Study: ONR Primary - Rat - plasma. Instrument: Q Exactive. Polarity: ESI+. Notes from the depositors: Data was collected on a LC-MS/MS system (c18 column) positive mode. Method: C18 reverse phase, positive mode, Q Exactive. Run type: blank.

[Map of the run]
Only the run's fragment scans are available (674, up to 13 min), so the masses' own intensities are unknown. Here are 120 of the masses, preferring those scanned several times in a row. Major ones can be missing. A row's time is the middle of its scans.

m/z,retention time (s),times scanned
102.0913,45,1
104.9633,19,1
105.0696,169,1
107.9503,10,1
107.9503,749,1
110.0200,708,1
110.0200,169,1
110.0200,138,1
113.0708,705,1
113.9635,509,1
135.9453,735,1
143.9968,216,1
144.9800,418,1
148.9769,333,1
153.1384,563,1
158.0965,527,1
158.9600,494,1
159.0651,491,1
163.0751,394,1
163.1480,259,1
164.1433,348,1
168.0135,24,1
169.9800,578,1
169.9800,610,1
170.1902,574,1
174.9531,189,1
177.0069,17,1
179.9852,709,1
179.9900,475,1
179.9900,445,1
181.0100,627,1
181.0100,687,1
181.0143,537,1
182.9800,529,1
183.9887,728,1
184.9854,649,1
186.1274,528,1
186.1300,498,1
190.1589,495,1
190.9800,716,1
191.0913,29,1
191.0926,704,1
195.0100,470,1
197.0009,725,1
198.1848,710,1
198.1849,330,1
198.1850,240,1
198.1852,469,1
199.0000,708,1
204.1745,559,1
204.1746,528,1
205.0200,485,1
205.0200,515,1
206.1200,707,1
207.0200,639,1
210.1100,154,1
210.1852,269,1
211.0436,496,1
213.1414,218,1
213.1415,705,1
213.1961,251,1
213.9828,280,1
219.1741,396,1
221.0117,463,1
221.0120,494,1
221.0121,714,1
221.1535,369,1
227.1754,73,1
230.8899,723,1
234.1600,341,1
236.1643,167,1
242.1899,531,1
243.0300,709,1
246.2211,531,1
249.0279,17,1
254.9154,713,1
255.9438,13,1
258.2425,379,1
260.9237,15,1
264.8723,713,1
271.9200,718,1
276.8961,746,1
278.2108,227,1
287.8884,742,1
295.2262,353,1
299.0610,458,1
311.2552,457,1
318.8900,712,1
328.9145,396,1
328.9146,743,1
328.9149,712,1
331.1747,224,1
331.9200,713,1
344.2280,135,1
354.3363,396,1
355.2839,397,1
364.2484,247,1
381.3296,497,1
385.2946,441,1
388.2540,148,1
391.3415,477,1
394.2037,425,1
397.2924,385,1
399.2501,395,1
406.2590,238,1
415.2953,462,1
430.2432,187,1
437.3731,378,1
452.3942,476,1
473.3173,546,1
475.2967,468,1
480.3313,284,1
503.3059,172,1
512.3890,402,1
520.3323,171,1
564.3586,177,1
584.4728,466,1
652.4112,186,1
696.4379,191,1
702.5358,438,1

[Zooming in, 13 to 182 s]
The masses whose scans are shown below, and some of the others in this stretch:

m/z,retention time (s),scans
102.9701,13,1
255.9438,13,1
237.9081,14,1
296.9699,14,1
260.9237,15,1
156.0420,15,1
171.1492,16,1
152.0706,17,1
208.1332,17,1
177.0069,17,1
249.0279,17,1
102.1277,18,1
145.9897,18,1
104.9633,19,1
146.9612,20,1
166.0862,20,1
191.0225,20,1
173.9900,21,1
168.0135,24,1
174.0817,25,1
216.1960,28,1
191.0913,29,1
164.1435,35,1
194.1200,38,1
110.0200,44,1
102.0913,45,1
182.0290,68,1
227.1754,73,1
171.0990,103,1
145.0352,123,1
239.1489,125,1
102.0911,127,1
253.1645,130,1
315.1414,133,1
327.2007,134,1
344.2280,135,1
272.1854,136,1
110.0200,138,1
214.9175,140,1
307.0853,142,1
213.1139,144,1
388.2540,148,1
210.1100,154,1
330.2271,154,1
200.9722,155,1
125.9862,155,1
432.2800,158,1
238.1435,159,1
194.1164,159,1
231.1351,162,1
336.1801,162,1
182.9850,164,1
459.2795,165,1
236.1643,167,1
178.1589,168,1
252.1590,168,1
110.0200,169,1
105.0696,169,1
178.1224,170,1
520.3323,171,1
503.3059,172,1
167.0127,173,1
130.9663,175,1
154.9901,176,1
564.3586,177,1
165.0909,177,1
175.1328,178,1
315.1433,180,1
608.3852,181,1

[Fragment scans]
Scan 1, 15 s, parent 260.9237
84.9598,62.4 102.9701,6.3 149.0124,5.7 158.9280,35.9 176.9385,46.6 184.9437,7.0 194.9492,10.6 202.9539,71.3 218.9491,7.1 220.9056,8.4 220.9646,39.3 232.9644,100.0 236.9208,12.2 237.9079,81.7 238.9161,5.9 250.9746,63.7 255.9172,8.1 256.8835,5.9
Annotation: Likely inorganic or metal-containing ion.

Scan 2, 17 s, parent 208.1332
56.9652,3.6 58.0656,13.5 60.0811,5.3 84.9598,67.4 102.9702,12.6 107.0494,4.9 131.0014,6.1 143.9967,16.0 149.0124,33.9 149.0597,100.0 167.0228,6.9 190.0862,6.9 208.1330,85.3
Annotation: Ion formula probably C12H18NO2+. The call may need more than this one scan.

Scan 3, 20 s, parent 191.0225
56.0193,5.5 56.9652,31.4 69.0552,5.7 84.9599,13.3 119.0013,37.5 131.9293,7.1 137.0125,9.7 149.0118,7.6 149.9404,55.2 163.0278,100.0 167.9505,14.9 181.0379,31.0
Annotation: Reads as calcium adduct ion (CaC5H11O5+).

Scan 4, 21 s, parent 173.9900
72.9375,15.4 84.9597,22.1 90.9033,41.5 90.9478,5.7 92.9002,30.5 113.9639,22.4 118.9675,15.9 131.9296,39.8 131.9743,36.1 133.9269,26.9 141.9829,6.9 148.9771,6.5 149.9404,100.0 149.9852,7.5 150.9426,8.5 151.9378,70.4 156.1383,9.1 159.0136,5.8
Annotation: Likely inorganic or metal-containing ion.

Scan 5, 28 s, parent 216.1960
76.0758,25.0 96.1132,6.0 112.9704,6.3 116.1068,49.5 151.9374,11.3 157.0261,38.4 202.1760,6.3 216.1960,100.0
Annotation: Ion C12H26NO2+, likely [M+H]+ of C12H25NO2; structure open. This scan alone may not settle the call.
Peak formulas, by exact mass:
- 76.0758: C3H10NO+
- 116.1068: C6H14NO+
- 216.1960: C12H26NO2+ precursor
Possible structures for C12H25NO2 [M+H]+ (probability):
- 0.32 1-(2-hydroxypropyl)-2,2,6,6-tetramethylpiperidin-4-ol, CC(O)CN1C(C)(C)CC(O)CC1(C)C
- 0.04 1-(3-hydroxypropyl)-2,2,6,6-tetramethylpiperidin-4-ol, CC1(C)CC(O)CC(C)(C)N1CCCO (in silico)
- 0.64 something else

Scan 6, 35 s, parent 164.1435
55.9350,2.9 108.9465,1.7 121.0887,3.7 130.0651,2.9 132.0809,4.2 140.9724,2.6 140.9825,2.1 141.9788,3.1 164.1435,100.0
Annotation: Ion formula probably C11H18N+. This scan alone may not settle the call.

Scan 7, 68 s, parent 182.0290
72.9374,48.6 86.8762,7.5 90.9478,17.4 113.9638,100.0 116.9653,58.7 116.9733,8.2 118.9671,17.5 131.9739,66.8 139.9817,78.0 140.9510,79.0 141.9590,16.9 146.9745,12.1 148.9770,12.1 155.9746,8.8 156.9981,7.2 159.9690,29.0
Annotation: Likely inorganic or metal-containing ion.

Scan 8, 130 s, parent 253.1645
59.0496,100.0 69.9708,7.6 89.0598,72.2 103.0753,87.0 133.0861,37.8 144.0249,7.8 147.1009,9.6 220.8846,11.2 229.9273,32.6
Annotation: [M+H]+ of C11H24O6. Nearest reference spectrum 2,5,8,11,14-Pentaoxahexadecan-16-ol, COCCOCCOCCOCCOCCO; the fit is partial, so an isomer is as likely.
Peak formulas, by exact mass:
- 59.0496: C3H7O+
- 89.0598: C4H9O2+
- 103.0753: C5H11O2+
- 133.0861: C6H13O3+
- 147.1009: C7H15O3+

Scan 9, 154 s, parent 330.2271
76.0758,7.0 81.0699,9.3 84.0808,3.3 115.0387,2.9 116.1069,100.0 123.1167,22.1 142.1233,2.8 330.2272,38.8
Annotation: Ion C17H32NO5+, likely [M+H]+ of C17H31NO5; structure open. Class: Fatty Acyls.
Peak formulas, by exact mass:
- 76.0758: C3H10NO+
- 81.0699: C6H9+
- 116.1069: C6H14NO+
- 123.1167: C9H15+
- 330.2272: C17H32NO5+ precursor
Possible structures for C17H31NO5 [M+H]+ (probability):
- 0.09 COCCN1C(C)(C)CC(OC(=O)CCCC(=O)O)CC1(C)C (in silico)
- 0.06 COCCN1C(C)(C)CC(OC(=O)CCC(=O)OC)CC1(C)C (in silico)
- 0.85 something else

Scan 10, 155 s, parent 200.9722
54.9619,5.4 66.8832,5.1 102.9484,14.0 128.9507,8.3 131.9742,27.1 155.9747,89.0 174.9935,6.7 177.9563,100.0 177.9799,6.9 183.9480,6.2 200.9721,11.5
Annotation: Likely inorganic or metal-containing ion.

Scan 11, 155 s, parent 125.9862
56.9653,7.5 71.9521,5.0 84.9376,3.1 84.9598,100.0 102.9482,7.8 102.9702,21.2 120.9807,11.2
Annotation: Reads as calcium adduct ion (CaC3H4NO2+).

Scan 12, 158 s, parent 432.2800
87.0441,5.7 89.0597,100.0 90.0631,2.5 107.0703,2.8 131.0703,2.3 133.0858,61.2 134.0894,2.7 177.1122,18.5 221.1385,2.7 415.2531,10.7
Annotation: [M+NH4]+ of C18H38O10, probably Nonaethylene glycol, OCCOCCOCCOCCOCCOCCOCCOCCOCCO.
Peak formulas, by exact mass:
- 87.0441: C4H7O2+
- 89.0597: C4H9O2+ from *CCOCCO
- 133.0858: C6H13O3+ from *CCOCCOCCO
- 177.1122: C8H17O4+ from *CCOCCOCCOCCO
- 415.2531: C18H39O10+
Possible structures for C18H38O10 [M+NH4]+ (probability):
- 0.88 Nonaethylene glycol, OCCOCCOCCOCCOCCOCCOCCOCCOCCO
- 0.12 something else

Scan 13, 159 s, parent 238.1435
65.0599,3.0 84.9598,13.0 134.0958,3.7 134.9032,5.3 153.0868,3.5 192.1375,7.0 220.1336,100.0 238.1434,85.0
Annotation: Ion C13H20NO3+, likely [M+H]+ of C13H19NO3; structure open. This scan alone may not settle the call.
Peak formulas, by exact mass:
- 192.1375: C12H18NO+
- 220.1336: C13H18NO2+
- 238.1434: C13H20NO3+ precursor

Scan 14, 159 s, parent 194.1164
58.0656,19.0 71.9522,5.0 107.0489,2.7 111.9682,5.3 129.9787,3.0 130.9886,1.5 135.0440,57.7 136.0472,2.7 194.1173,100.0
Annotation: Ion C11H16NO2+, likely [M]+ of C11H16NO2; structure open.
Peak formulas, by exact mass:
- 58.0656: C3H8N+
- 107.0489: C7H7O+
- 135.0440: C8H7O2+
- 194.1173: C11H16NO2+ precursor
Possible structures for C11H16NO2 [M]+ (probability):
- 0.48 (4-carboxyphenyl)methyl-trimethylazanium, C[N+](C)(C)Cc1ccc(C(=O)O)cc1
- 0.03 (3-carboxyphenyl)methyl-trimethylazanium, C[N+](C)(C)Cc1cccc(C(=O)O)c1
- 0.49 something else

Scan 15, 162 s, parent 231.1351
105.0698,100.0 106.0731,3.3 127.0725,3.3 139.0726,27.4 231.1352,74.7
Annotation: [M+H]+ of C11H14N6; best candidate, uncertain: 2-N-[(2-methylphenyl)methyl]-1,3,5-triazine-2,4,6-triamine, Cc1ccccc1CNc1nc(N)nc(N)n1.
Possible structures for C11H14N6 [M+H]+ (probability):
- 0.51 2-N-[(2-methylphenyl)methyl]-1,3,5-triazine-2,4,6-triamine, Cc1ccccc1CNc1nc(N)nc(N)n1
- 0.04 2-N-[(4-methylphenyl)methyl]-1,3,5-triazine-2,4,6-triamine, Cc1ccc(CNc2nc(N)nc(N)n2)cc1
- 0.45 something else

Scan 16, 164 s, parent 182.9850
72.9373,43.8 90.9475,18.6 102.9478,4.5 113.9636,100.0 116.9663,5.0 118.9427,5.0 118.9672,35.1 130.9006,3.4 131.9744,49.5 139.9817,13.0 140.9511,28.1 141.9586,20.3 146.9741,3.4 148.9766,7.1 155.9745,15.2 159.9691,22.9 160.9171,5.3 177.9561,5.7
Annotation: Likely inorganic or metal-containing ion.

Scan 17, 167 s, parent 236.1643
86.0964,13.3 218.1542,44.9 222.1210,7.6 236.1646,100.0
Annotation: Ion C14H22NO2+, likely [M+H]+ of C14H21NO2; structure open.
Peak formulas, by exact mass:
- 86.0964: C5H12N+
- 218.1542: C14H20NO+
- 236.1646: C14H22NO2+ precursor

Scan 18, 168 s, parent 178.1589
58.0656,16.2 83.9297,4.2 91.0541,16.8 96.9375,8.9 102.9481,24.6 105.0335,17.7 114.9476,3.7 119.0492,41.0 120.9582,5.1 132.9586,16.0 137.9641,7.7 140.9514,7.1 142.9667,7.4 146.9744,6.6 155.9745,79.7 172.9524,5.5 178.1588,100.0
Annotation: Ion formula probably C12H20N+. The call may need more than this one scan.

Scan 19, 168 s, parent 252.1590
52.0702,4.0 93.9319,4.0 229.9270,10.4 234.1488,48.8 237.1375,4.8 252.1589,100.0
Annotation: Ion C14H22NO3+, likely [M+H]+ of C14H21NO3; structure open.
Peak formulas, by exact mass:
- 234.1488: C14H20NO2+
- 252.1589: C14H22NO3+ precursor
Possible structures for C14H21NO3 [M+H]+ (probability):
- 0.37 (2,3-dimethoxyphenyl)-piperidin-4-ylmethanol, COc1cccc(C(O)C2CCNCC2)c1OC
- 0.63 something else

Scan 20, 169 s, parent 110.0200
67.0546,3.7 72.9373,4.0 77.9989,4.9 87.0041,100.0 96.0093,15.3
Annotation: Likely inorganic or metal-containing ion. This scan alone may not settle the call.

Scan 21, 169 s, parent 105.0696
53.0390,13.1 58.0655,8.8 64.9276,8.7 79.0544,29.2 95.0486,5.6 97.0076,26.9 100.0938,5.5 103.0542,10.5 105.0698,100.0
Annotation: The ion is C8H9+. This scan alone may not settle the call.

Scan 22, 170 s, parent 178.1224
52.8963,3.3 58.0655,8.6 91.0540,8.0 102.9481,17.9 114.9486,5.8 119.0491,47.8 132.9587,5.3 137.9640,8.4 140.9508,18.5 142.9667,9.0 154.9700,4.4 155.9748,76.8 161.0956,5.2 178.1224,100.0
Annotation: The ion is C11H16NO+. This scan alone may not settle the call.

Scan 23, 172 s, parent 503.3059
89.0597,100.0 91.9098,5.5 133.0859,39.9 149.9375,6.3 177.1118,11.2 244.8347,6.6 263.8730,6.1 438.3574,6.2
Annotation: C22H46O12, seen as [M+H]+; assigned to undecaethylene glycol, OCCOCCOCCOCCOCCOCCOCCOCCOCCOCCOCCO.
Peak formulas, by exact mass:
- 89.0597: C4H9O2+ from *CCOCCO
- 133.0859: C6H13O3+ from *CCOCCOCCO
- 177.1118: C8H17O4+ from *CCOCCOCCOCCO
Possible structures for C22H46O12 [M+H]+ (probability):
- 0.92 undecaethylene glycol, OCCOCCOCCOCCOCCOCCOCCOCCOCCOCCOCCO
- 0.08 something else

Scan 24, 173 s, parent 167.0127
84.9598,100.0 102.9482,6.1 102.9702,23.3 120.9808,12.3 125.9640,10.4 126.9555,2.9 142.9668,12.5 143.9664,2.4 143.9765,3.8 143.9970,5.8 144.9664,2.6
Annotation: Likely inorganic or metal-containing ion.

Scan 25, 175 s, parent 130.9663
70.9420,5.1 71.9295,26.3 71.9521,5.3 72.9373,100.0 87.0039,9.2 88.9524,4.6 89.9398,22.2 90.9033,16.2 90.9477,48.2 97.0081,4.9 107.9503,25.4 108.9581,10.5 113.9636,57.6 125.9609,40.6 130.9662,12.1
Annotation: Likely inorganic or metal-containing ion.

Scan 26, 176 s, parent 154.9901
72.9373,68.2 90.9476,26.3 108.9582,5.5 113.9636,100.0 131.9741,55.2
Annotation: Likely inorganic or metal-containing ion.

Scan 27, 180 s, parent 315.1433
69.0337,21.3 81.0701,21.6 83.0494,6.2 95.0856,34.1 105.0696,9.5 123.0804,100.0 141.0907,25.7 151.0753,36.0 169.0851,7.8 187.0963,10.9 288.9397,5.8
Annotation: C15H23O7+ fits the precursor's mass; [M+H]+ of C15H22O7. Structure not assigned.
Peak formulas, by exact mass:
- 69.0337: C4H5O+
- 81.0701: C6H9+
- 83.0494: C5H7O+
- 95.0856: C7H11+
- 105.0696: C8H9+
- 123.0804: C8H11O+
- 141.0907: C8H13O2+
- 151.0753: C9H11O2+
- 169.0851: C9H13O3+
- 187.0963: C9H15O4+

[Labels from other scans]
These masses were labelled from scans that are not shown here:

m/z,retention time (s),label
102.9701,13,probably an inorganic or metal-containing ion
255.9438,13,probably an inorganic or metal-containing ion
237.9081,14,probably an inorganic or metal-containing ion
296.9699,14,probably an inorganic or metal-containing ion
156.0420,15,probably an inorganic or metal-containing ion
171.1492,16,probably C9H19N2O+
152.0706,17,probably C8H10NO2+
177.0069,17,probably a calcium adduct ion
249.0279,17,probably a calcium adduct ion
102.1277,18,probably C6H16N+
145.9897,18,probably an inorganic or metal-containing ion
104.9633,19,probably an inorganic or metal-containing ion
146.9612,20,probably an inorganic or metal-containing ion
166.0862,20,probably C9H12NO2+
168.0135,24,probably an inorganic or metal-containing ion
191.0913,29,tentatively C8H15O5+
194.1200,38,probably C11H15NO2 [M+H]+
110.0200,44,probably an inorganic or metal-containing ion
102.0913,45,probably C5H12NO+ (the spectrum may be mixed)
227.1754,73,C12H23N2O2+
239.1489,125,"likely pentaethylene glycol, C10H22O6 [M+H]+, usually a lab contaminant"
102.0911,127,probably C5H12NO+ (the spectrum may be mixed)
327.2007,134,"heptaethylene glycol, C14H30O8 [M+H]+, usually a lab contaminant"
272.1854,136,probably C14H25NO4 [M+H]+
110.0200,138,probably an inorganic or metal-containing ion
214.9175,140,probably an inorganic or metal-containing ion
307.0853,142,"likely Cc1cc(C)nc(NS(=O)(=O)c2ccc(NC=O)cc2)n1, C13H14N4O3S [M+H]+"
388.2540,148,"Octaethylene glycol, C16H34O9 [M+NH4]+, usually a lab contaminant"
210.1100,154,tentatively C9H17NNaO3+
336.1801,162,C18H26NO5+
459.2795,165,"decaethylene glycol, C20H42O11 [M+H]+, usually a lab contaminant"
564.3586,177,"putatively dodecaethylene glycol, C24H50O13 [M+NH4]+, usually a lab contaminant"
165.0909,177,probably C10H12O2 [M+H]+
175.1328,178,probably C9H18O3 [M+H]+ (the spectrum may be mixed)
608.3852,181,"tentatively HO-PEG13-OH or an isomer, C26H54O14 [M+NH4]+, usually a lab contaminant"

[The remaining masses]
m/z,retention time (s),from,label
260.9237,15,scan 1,probably an inorganic or metal-containing ion
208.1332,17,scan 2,tentatively C12H18NO2+
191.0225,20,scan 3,probably a calcium adduct ion
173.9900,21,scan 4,probably an inorganic or metal-containing ion
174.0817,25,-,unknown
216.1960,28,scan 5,probably C12H25NO2 [M+H]+
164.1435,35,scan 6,tentatively C11H18N+
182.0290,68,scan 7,probably an inorganic or metal-containing ion
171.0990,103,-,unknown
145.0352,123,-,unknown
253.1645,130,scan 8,"tentatively 2,5,8,11,14-Pentaoxahexadecan-16-ol or an isomer, C11H24O6 [M+H]+, usually a lab contaminant"
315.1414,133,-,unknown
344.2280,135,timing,"probably [M+NH4]+ of the molecule that gives 327.2007 (heptaethylene glycol), usually a lab contaminant"
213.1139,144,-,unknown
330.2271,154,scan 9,probably C17H31NO5 [M+H]+
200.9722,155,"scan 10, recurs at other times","probably an inorganic or metal-containing ion (perhaps background, or a peak's tail)"
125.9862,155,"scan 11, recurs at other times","probably a calcium adduct ion (perhaps background, or a peak's tail)"
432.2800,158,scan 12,"likely Nonaethylene glycol, C18H38O10 [M+NH4]+, usually a lab contaminant"
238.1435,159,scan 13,probably C13H19NO3 [M+H]+
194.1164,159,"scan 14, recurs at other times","probably C11H16NO2 [M]+ (perhaps background, or a peak's tail)"
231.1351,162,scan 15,"tentatively 2-N-[(2-methylphenyl)methyl]-1,3,5-triazine-2,4,6-triamine, C11H14N6 [M+H]+"
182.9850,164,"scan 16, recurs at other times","probably an inorganic or metal-containing ion (perhaps background, or a peak's tail)"
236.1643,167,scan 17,probably C14H21NO2 [M+H]+
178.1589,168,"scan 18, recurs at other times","tentatively C12H20N+ (perhaps background, or a peak's tail)"
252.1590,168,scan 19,probably C14H21NO3 [M+H]+
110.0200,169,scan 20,probably an inorganic or metal-containing ion
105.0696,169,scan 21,probably C8H9+
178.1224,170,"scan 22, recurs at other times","probably C11H16NO+ (perhaps background, or a peak's tail)"
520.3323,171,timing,"probably [M+NH4]+ of the molecule that gives 503.3059 (undecaethylene glycol), usually a lab contaminant"
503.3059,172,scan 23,"undecaethylene glycol, C22H46O12 [M+H]+, usually a lab contaminant"
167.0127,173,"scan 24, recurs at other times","probably an inorganic or metal-containing ion (perhaps background, or a peak's tail)"
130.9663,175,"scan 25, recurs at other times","probably an inorganic or metal-containing ion (perhaps background, or a peak's tail)"
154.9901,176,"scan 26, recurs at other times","probably an inorganic or metal-containing ion (perhaps background, or a peak's tail)"
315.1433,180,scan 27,probably C15H22O7 [M+H]+

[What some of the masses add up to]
- At 134 s, 2 masses probably come from one molecule, heptaethylene glycol (C14H30O8), usually a lab contaminant: 327.2007 [M+H]+ and 344.2280 [M+NH4]+.
- At 172 s, 2 masses probably come from one molecule, undecaethylene glycol (C22H46O12), usually a lab contaminant: 503.3059 [M+H]+ and 520.3323 [M+NH4]+.